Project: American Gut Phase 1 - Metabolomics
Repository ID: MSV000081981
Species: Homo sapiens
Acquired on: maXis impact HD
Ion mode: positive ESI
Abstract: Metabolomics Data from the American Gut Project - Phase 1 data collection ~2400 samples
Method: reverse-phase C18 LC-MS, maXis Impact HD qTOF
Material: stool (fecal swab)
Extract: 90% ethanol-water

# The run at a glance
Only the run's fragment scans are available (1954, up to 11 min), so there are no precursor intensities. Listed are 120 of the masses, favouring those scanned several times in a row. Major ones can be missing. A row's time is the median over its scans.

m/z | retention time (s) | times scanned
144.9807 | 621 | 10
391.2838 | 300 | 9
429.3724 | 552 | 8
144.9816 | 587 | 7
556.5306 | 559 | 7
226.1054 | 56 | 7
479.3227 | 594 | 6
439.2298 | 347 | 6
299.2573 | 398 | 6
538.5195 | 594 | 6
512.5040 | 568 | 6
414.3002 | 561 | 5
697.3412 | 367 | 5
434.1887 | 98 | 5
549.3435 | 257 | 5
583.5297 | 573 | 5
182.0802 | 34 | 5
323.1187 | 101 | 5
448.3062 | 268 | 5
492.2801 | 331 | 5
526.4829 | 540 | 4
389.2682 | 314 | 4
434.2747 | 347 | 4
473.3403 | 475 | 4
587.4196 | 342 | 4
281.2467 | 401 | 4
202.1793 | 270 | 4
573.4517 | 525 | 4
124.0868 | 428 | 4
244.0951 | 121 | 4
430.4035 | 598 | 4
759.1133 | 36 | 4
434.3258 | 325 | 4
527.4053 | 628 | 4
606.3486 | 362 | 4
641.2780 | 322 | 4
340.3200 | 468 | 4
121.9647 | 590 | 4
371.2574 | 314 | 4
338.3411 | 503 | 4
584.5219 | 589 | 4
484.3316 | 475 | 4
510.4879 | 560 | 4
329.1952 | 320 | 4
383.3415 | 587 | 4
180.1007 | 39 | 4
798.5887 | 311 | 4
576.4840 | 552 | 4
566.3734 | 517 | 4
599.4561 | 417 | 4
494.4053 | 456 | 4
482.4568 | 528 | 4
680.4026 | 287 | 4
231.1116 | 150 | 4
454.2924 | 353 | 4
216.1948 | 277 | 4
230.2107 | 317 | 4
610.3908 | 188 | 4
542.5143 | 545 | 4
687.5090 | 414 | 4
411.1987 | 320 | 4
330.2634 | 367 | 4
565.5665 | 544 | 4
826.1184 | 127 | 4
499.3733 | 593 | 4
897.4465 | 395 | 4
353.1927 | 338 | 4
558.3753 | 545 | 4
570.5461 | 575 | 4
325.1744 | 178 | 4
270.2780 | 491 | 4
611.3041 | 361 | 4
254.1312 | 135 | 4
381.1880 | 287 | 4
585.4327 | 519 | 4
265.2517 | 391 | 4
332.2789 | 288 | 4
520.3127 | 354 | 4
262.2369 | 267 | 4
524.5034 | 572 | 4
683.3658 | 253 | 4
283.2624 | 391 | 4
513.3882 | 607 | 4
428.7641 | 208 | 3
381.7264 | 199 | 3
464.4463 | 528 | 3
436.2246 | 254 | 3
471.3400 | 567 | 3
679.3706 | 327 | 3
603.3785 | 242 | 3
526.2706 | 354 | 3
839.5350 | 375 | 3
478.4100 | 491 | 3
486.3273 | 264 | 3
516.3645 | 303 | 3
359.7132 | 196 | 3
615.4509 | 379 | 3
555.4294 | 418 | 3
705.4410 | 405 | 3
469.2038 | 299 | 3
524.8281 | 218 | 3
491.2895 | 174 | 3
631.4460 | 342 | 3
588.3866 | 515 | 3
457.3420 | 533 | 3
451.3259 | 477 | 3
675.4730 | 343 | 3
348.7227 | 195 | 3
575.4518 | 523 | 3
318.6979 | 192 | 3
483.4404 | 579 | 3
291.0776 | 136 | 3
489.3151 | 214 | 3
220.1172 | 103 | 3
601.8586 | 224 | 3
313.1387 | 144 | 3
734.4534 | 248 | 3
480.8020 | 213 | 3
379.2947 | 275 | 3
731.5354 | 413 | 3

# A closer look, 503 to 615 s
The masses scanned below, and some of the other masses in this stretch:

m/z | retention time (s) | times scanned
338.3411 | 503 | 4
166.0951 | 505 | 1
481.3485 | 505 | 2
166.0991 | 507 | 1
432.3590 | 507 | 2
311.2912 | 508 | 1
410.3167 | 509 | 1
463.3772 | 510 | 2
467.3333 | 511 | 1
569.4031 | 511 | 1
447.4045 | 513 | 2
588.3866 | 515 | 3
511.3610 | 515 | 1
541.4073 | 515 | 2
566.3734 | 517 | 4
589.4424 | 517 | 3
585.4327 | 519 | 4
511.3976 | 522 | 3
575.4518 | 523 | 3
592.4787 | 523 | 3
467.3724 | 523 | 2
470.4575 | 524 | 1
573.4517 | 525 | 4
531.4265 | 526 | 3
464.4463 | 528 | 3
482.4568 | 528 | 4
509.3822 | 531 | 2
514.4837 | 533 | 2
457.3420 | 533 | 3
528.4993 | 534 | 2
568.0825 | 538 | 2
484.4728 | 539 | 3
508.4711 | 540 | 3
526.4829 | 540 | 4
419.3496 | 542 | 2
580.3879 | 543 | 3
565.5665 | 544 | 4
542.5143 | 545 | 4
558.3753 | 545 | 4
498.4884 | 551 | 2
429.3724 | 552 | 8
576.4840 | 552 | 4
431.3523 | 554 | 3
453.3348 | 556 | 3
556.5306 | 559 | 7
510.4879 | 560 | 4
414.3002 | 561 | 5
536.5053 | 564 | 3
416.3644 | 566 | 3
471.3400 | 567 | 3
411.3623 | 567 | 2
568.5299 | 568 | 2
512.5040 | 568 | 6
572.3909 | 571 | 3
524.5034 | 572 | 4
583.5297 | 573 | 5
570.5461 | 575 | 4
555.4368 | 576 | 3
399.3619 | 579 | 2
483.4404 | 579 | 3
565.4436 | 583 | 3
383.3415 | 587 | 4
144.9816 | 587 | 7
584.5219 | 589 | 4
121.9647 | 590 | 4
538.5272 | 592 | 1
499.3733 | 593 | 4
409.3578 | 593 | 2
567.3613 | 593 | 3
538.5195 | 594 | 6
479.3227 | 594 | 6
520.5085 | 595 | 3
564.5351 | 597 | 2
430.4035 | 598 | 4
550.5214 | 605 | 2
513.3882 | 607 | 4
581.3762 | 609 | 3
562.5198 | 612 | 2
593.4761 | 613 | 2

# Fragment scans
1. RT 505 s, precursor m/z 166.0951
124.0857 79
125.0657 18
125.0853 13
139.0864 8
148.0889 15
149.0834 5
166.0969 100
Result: Fragments with one fitting formula: 124.0857 C6H10N3+. No confident formula. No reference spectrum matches.

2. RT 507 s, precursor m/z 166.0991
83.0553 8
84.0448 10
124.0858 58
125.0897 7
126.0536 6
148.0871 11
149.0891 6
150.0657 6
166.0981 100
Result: Losses from the precursor: H2O to 148.0871. Fragments with one fitting formula: 84.0448 C4H6NO+. No confident formula. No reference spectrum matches.

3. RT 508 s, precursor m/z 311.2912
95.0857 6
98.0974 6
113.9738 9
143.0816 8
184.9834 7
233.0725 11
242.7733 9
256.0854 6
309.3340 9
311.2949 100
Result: Ion formula probably C20H39O2+. This scan alone may not settle the call.

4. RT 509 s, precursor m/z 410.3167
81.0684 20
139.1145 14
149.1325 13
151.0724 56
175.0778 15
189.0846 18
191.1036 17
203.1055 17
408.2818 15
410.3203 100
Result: Fragments with one fitting formula: 149.1325 C11H17+. No confident formula. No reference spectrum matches.

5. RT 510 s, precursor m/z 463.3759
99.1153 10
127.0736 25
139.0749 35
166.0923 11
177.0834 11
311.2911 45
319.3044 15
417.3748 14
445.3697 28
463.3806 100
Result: Fragments with one fitting formula: 99.1153 C7H15+. No confident formula. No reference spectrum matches.

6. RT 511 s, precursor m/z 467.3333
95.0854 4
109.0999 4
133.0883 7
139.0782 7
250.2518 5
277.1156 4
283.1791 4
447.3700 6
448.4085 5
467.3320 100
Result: Ion formula probably C25H48NaO6+. Another ion of the same compound would help confirm this.

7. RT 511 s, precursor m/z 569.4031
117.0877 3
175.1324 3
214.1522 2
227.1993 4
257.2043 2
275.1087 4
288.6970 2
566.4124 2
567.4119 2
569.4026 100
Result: Ion formula probably C30H58NaO8+. This scan alone may not settle the call.

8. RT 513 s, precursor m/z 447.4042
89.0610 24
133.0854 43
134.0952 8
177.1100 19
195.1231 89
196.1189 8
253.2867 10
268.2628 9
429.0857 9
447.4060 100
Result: Fragments with one fitting formula: 134.0952 C9H12N+. No confident formula. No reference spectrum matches.

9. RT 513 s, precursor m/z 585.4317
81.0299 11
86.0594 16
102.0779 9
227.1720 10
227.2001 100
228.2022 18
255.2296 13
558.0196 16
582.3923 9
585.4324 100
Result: Ion formula probably C31H62NaO8+. This scan alone may not settle the call.
Peak assignments:
- 585.4324: C31H62NaO8+ precursor
- 255.2296: C16H31O2+
- 227.2001: C14H27O2+
- 81.0299: C3H6NaO+

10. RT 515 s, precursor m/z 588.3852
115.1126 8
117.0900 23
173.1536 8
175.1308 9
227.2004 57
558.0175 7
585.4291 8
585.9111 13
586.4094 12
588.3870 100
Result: Ion formula probably C34H54NO7+. This scan alone may not settle the call.
Peak assignments:
- 588.3870: C34H54NO7+ precursor
- 227.2004: C14H27O2+
- 175.1308: C9H19O3+
- 173.1536: C10H21O2+
- 117.0900: C6H13O2+
Ranked candidates for C34H50O7 [M+NH4]+:
- carbenoxolone, CC1(C(=O)O)CCC2(C)CCC3(C)C(=CC(=O)C4C5(C)CCC(OC(=O)CCC(=O)O)C(C)(C)C5CCC43C)C2C1 (0.25)
- other (0.75)

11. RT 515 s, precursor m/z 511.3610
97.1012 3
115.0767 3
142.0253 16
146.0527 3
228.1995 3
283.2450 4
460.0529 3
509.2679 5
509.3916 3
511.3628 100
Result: Fragments with one fitting formula: 97.1012 C7H13+. No confident formula. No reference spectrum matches.

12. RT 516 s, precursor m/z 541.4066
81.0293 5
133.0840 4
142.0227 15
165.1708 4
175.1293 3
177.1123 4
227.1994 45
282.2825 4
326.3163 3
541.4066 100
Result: [M+Na]+ of C29H58O7; a weak lead is CCCCCCCCCCCCCCCCCC(=O)OCCOCCOCCOCCOCCOC or something close to it. Another ion of the same compound would help confirm this.
Peak assignments:
- 541.4066: C29H58NaO7+ precursor
- 227.1994: C14H27O2+

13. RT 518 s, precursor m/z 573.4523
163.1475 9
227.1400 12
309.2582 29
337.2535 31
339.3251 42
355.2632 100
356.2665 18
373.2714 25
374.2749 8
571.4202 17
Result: Ion C36H61O5+, likely [M+H]+ of C36H60O5; structure open. Likely class: Steroids and steroid derivatives.
Peak assignments:
- 373.2714: C24H37O3+
- 355.2632: C24H35O2+
- 339.3251: C22H43O2+
- 227.1400: C16H19O+
- 163.1475: C12H19+
Ranked candidates for C36H60O5 [M+H]+:
- CCCCCCCCCCCC(=O)OC1CCC2(C)C(CCC3C2CC(=O)C2(C)C(C(C)CCC(=O)O)CCC32)C1 (in silico) (0.09)
- CCCCCCCCCCCC(=O)OC(=O)CCC(C)C1CCC2C3CCC4CC(O)CCC4(C)C3CC(=O)C12C (in silico) (0.04)
- other (0.87)

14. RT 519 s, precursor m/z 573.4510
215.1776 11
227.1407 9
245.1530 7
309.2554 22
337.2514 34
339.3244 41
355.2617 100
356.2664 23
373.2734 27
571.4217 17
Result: Ion C36H61O5+, likely [M+H]+ of C36H60O5; structure open. Likely class: Steroids and steroid derivatives.
Peak assignments:
- 373.2734: C24H37O3+
- 355.2617: C24H35O2+
- 339.3244: C22H43O2+
- 309.2554: C23H33+
- 245.1530: C16H21O2+
- 227.1407: C16H19O+
- 215.1776: C16H23+
Ranked candidates for C36H60O5 [M+H]+:
- CCCCCCCCCCCC(=O)OC1CCC2(C)C(CCC3C2CC(=O)C2(C)C(C(C)CCC(=O)O)CCC32)C1 (in silico) (0.09)
- CCCCCCCCCCCC(=O)OC(=O)CCC(C)C1CCC2C3CCC4CC(O)CCC4(C)C3CC(=O)C12C (in silico) (0.04)
- other (0.87)

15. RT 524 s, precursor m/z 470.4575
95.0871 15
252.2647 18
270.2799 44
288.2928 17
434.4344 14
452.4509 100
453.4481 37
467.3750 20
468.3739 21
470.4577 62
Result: Composition C29H60NO3+; not identified further.

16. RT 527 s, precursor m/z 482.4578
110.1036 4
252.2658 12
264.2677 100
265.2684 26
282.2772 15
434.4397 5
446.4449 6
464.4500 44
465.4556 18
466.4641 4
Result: Lipid: Cer 18:1;O2/12:0 (C30H59NO3, [M+H]+). Double-bond positions are not determined.
Peak assignments:
- 282.2772: C18H36NO+
- 264.2677: C18H34N+
- 252.2658: C17H34N+

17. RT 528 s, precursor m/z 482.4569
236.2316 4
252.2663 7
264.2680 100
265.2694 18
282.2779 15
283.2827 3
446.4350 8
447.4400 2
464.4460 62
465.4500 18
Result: [M+H]+ of Cer 18:1;O2/12:0, C30H59NO3 (rule-based lipid annotation).
Peak assignments:
- 464.4460: C30H58NO2+ (H2O lost)
- 446.4350: C30H56NO+ (2 H2O lost)
- 282.2779: C18H36NO+
- 264.2680: C18H34N+
- 252.2663: C17H34N+

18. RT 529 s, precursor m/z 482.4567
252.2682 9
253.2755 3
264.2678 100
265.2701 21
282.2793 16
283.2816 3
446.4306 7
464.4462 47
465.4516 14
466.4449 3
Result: Cer 18:1;O2/12:0, C30H59NO3, [M+H]+; ceramide by its class-specific fragments. Double-bond positions are not determined.
Peak assignments:
- 464.4462: C30H58NO2+ (H2O lost)
- 446.4306: C30H56NO+ (2 H2O lost)
- 282.2793: C18H36NO+
- 264.2678: C18H34N+
- 252.2682: C17H34N+

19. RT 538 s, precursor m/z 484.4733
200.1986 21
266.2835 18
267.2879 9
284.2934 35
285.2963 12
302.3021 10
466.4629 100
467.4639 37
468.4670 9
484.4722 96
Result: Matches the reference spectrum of Cer 30:0;O2: C30H61NO3, ion [M+H]+. Compound class: ceramide.
Peak assignments:
- 484.4722: C30H62NO3+ precursor
- 302.3021: C18H40NO2+
- 284.2934: C18H38NO+
- 266.2835: C18H36N+
- 200.1986: C12H26NO+

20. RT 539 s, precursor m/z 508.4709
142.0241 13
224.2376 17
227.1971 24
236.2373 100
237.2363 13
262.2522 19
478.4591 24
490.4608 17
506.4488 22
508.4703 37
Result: Ion C32H62NO3+, likely [M+H]+ of C32H61NO3; structure open. Likely class: Sphingolipids.
Peak assignments:
- 508.4703: C32H62NO3+ precursor
- 490.4608: C32H60NO2+ (H2O lost)
- 478.4591: C31H60NO2+ (CH2O lost)
- 262.2522: C18H32N+
- 236.2373: C16H30N+

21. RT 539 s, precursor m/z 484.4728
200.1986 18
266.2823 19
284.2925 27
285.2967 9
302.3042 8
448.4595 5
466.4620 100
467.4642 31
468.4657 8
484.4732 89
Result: Lipid Cer 30:0;O2 (C30H61NO3, [M+H]+), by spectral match. (ceramide).
Peak assignments:
- 484.4732: C30H62NO3+ precursor
- 466.4620: C30H60NO2+ (H2O lost)
- 302.3042: C18H40NO2+
- 284.2925: C18H38NO+
- 266.2823: C18H36N+
- 200.1986: C12H26NO+

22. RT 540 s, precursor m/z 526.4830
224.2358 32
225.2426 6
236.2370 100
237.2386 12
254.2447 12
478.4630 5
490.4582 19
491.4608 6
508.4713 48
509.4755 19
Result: Composition C32H64NO4+; not identified further.
Peak assignments:
- 508.4713: C32H62NO3+ (H2O lost)
- 490.4582: C32H60NO2+ (2 H2O lost)
- 254.2447: C16H32NO+
- 236.2370: C16H30N+
- 224.2358: C15H30N+

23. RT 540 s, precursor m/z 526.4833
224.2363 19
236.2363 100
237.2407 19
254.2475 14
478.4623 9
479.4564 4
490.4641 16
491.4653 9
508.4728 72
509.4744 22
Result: Composition C32H64NO4+; not identified further.
Peak assignments:
- 508.4728: C32H62NO3+ (H2O lost)
- 478.4623: C31H60NO2+ (CH4O2 lost)
- 254.2475: C16H32NO+
- 236.2363: C16H30N+
- 224.2363: C15H30N+

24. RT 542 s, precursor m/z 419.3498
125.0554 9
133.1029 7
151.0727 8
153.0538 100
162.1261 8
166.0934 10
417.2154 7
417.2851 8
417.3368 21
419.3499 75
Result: Ion formula probably C27H47O3+. Likely class: Prenol lipids.
Peak assignments:
- 419.3499: C27H47O3+ precursor
- 153.0538: C8H9O3+

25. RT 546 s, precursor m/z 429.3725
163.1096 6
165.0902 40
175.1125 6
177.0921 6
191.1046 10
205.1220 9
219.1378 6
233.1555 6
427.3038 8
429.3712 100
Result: Composition C29H49O2+; not identified further.
Peak assignments:
- 429.3712: C29H49O2+ precursor
- 219.1378: C14H19O2+
- 205.1220: C13H17O2+
- 191.1046: C12H15O2+
- 165.0902: C10H13O2+
- 163.1096: C11H15O+

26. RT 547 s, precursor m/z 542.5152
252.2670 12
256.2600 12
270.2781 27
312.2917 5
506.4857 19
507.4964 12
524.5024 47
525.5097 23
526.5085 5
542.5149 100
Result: Ion C33H68NO4+, likely [M+H]+ of C33H67NO4; structure open. Likely class: Sphingolipids.
Peak assignments:
- 542.5149: C33H68NO4+ precursor
- 524.5024: C33H66NO3+ (H2O lost)
- 270.2781: C17H36NO+
- 252.2670: C17H34N+

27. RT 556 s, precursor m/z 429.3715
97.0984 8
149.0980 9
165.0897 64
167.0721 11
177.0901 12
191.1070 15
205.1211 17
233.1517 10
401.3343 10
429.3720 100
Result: Composition C29H49O2+; not identified further.
Peak assignments:
- 429.3720: C29H49O2+ precursor
- 233.1517: C15H21O2+
- 205.1211: C13H17O2+
- 177.0901: C11H13O2+
- 165.0897: C10H13O2+

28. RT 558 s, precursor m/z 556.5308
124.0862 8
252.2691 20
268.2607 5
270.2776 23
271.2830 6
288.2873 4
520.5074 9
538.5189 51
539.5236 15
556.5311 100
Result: Ion C34H70NO4+, likely [M+H]+ of C34H69NO4; structure open. Likely class: Sphingolipids.
Peak assignments:
- 556.5311: C34H70NO4+ precursor
- 538.5189: C34H68NO3+ (H2O lost)
- 520.5074: C34H66NO2+ (2 H2O lost)
- 288.2873: C17H38NO2+
- 270.2776: C17H36NO+
- 268.2607: C17H34NO+

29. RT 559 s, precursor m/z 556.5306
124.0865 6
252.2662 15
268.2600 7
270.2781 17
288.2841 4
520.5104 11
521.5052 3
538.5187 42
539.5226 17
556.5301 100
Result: Ion C34H70NO4+, likely [M+H]+ of C34H69NO4; structure open. Likely class: Sphingolipids.
Peak assignments:
- 556.5301: C34H70NO4+ precursor
- 538.5187: C34H68NO3+ (H2O lost)
- 270.2781: C17H36NO+
- 268.2600: C17H34NO+
- 252.2662: C17H34N+

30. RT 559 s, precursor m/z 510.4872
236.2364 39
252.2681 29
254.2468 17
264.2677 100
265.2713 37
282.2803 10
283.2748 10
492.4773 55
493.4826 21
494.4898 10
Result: ceramide; Cer 32:1;O2; C32H63NO3; [M+H]+. Only the total of carbons and double bonds is known.
Peak assignments:
- 492.4773: C32H62NO2+ (H2O lost)
- 264.2677: C18H34N+
- 254.2468: C16H32NO+
- 252.2681: C17H34N+
- 236.2364: C16H30N+

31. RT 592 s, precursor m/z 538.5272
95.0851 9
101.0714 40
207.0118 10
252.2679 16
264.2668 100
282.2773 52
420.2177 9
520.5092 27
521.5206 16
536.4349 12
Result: Fragments with one fitting formula: 101.0714 C4H9N2O+, 95.0851 C7H11+. No confident formula. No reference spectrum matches.

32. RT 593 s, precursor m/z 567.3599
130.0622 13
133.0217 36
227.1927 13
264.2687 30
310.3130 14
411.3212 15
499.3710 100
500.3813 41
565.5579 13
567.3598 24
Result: Formula candidates: C28H52N2NaO8+, score 0.11. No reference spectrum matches.

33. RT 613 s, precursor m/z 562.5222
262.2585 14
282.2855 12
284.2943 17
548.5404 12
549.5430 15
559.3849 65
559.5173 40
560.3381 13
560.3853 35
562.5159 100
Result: Ion formula probably C36H68NO3+. This scan alone may not settle the call.

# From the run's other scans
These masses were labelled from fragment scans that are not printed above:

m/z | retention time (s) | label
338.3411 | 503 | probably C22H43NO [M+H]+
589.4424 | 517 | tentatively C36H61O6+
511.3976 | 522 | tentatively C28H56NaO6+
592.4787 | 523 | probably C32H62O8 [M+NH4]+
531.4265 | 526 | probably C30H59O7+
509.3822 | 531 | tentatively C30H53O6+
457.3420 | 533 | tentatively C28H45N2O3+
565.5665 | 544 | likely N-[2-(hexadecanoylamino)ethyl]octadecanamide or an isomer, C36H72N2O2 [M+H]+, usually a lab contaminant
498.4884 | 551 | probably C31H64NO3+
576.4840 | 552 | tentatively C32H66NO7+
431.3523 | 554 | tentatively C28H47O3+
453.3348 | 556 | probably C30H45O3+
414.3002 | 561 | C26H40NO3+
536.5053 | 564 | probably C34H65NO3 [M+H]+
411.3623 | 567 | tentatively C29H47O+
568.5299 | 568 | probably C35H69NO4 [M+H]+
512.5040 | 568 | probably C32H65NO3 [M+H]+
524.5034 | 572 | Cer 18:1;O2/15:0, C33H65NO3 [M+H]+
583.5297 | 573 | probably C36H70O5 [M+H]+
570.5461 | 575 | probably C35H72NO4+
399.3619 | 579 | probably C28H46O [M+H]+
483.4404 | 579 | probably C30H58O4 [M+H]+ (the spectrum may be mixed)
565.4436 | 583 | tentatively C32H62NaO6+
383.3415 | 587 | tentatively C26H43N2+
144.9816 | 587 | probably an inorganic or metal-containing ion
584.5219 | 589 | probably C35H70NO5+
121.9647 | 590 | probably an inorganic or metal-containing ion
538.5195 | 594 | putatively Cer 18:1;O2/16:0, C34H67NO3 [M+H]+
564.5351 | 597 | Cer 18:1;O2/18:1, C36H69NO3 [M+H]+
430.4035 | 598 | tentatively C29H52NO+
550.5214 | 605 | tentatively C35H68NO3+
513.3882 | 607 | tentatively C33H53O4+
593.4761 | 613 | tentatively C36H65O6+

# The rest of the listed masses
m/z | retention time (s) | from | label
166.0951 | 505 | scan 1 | unassigned
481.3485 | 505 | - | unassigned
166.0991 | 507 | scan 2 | unassigned
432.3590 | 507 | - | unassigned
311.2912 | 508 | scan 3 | tentatively C20H39O2+
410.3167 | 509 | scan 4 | unassigned
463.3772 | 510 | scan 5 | unassigned
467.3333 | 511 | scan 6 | tentatively C25H48NaO6+
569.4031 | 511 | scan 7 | tentatively C30H58NaO8+
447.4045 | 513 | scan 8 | unassigned
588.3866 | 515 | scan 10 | tentatively C34H54NO7+
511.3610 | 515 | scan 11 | unassigned
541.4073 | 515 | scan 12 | tentatively CCCCCCCCCCCCCCCCCC(=O)OCCOCCOCCOCCOCCOC or an isomer, C29H58O7 [M+Na]+, usually a lab contaminant
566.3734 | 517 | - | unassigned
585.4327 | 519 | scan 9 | tentatively C31H62NaO8+
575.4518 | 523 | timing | probably [M+H]+ of the molecule that gives 592.4787 (C32H62O8)
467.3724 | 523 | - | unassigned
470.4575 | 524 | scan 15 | probably C29H60NO3+
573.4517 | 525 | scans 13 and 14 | probably C36H60O5 [M+H]+
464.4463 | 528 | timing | probably [M+H-H2O]+ of the molecule that gives 482.4568 (Cer 18:1;O2/12:0)
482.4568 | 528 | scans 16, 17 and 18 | Cer 18:1;O2/12:0, C30H59NO3 [M+H]+
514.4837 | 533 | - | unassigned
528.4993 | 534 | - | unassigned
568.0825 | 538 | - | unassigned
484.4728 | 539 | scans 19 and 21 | putatively Cer 30:0;O2, C30H61NO3 [M+H]+
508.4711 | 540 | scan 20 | probably C32H61NO3 [M+H]+
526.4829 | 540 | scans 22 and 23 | C32H64NO4+
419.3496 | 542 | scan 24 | tentatively C27H47O3+
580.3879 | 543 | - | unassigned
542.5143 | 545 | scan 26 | probably C33H67NO4 [M+H]+
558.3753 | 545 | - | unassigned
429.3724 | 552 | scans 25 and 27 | C29H49O2+
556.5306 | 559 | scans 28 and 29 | probably C34H69NO4 [M+H]+
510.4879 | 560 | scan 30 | Cer 32:1;O2, C32H63NO3 [M+H]+
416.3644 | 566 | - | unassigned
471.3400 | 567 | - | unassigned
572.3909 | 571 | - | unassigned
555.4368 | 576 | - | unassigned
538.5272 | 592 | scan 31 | unassigned
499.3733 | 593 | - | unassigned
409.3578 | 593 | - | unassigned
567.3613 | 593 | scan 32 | unassigned
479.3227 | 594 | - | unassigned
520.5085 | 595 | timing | probably [M+H-H2O]+ of the molecule that gives 538.5195 (putatively Cer 18:1;O2/16:0)
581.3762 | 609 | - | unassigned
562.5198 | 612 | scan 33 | tentatively C36H68NO3+

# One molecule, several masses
- At 523 s, 2 masses probably come from one molecule, C32H62O8: 592.4787 [M+NH4]+ and 575.4518 [M+H]+.
- At 528 s, 2 masses probably come from one molecule, Cer 18:1;O2/12:0 (C30H59NO3): 482.4568 [M+H]+ and 464.4463 [M+H-H2O]+.
- At 594 s, 2 masses probably come from one molecule, putatively Cer 18:1;O2/16:0 (C34H67NO3): 538.5195 [M+H]+ and 520.5085 [M+H-H2O]+.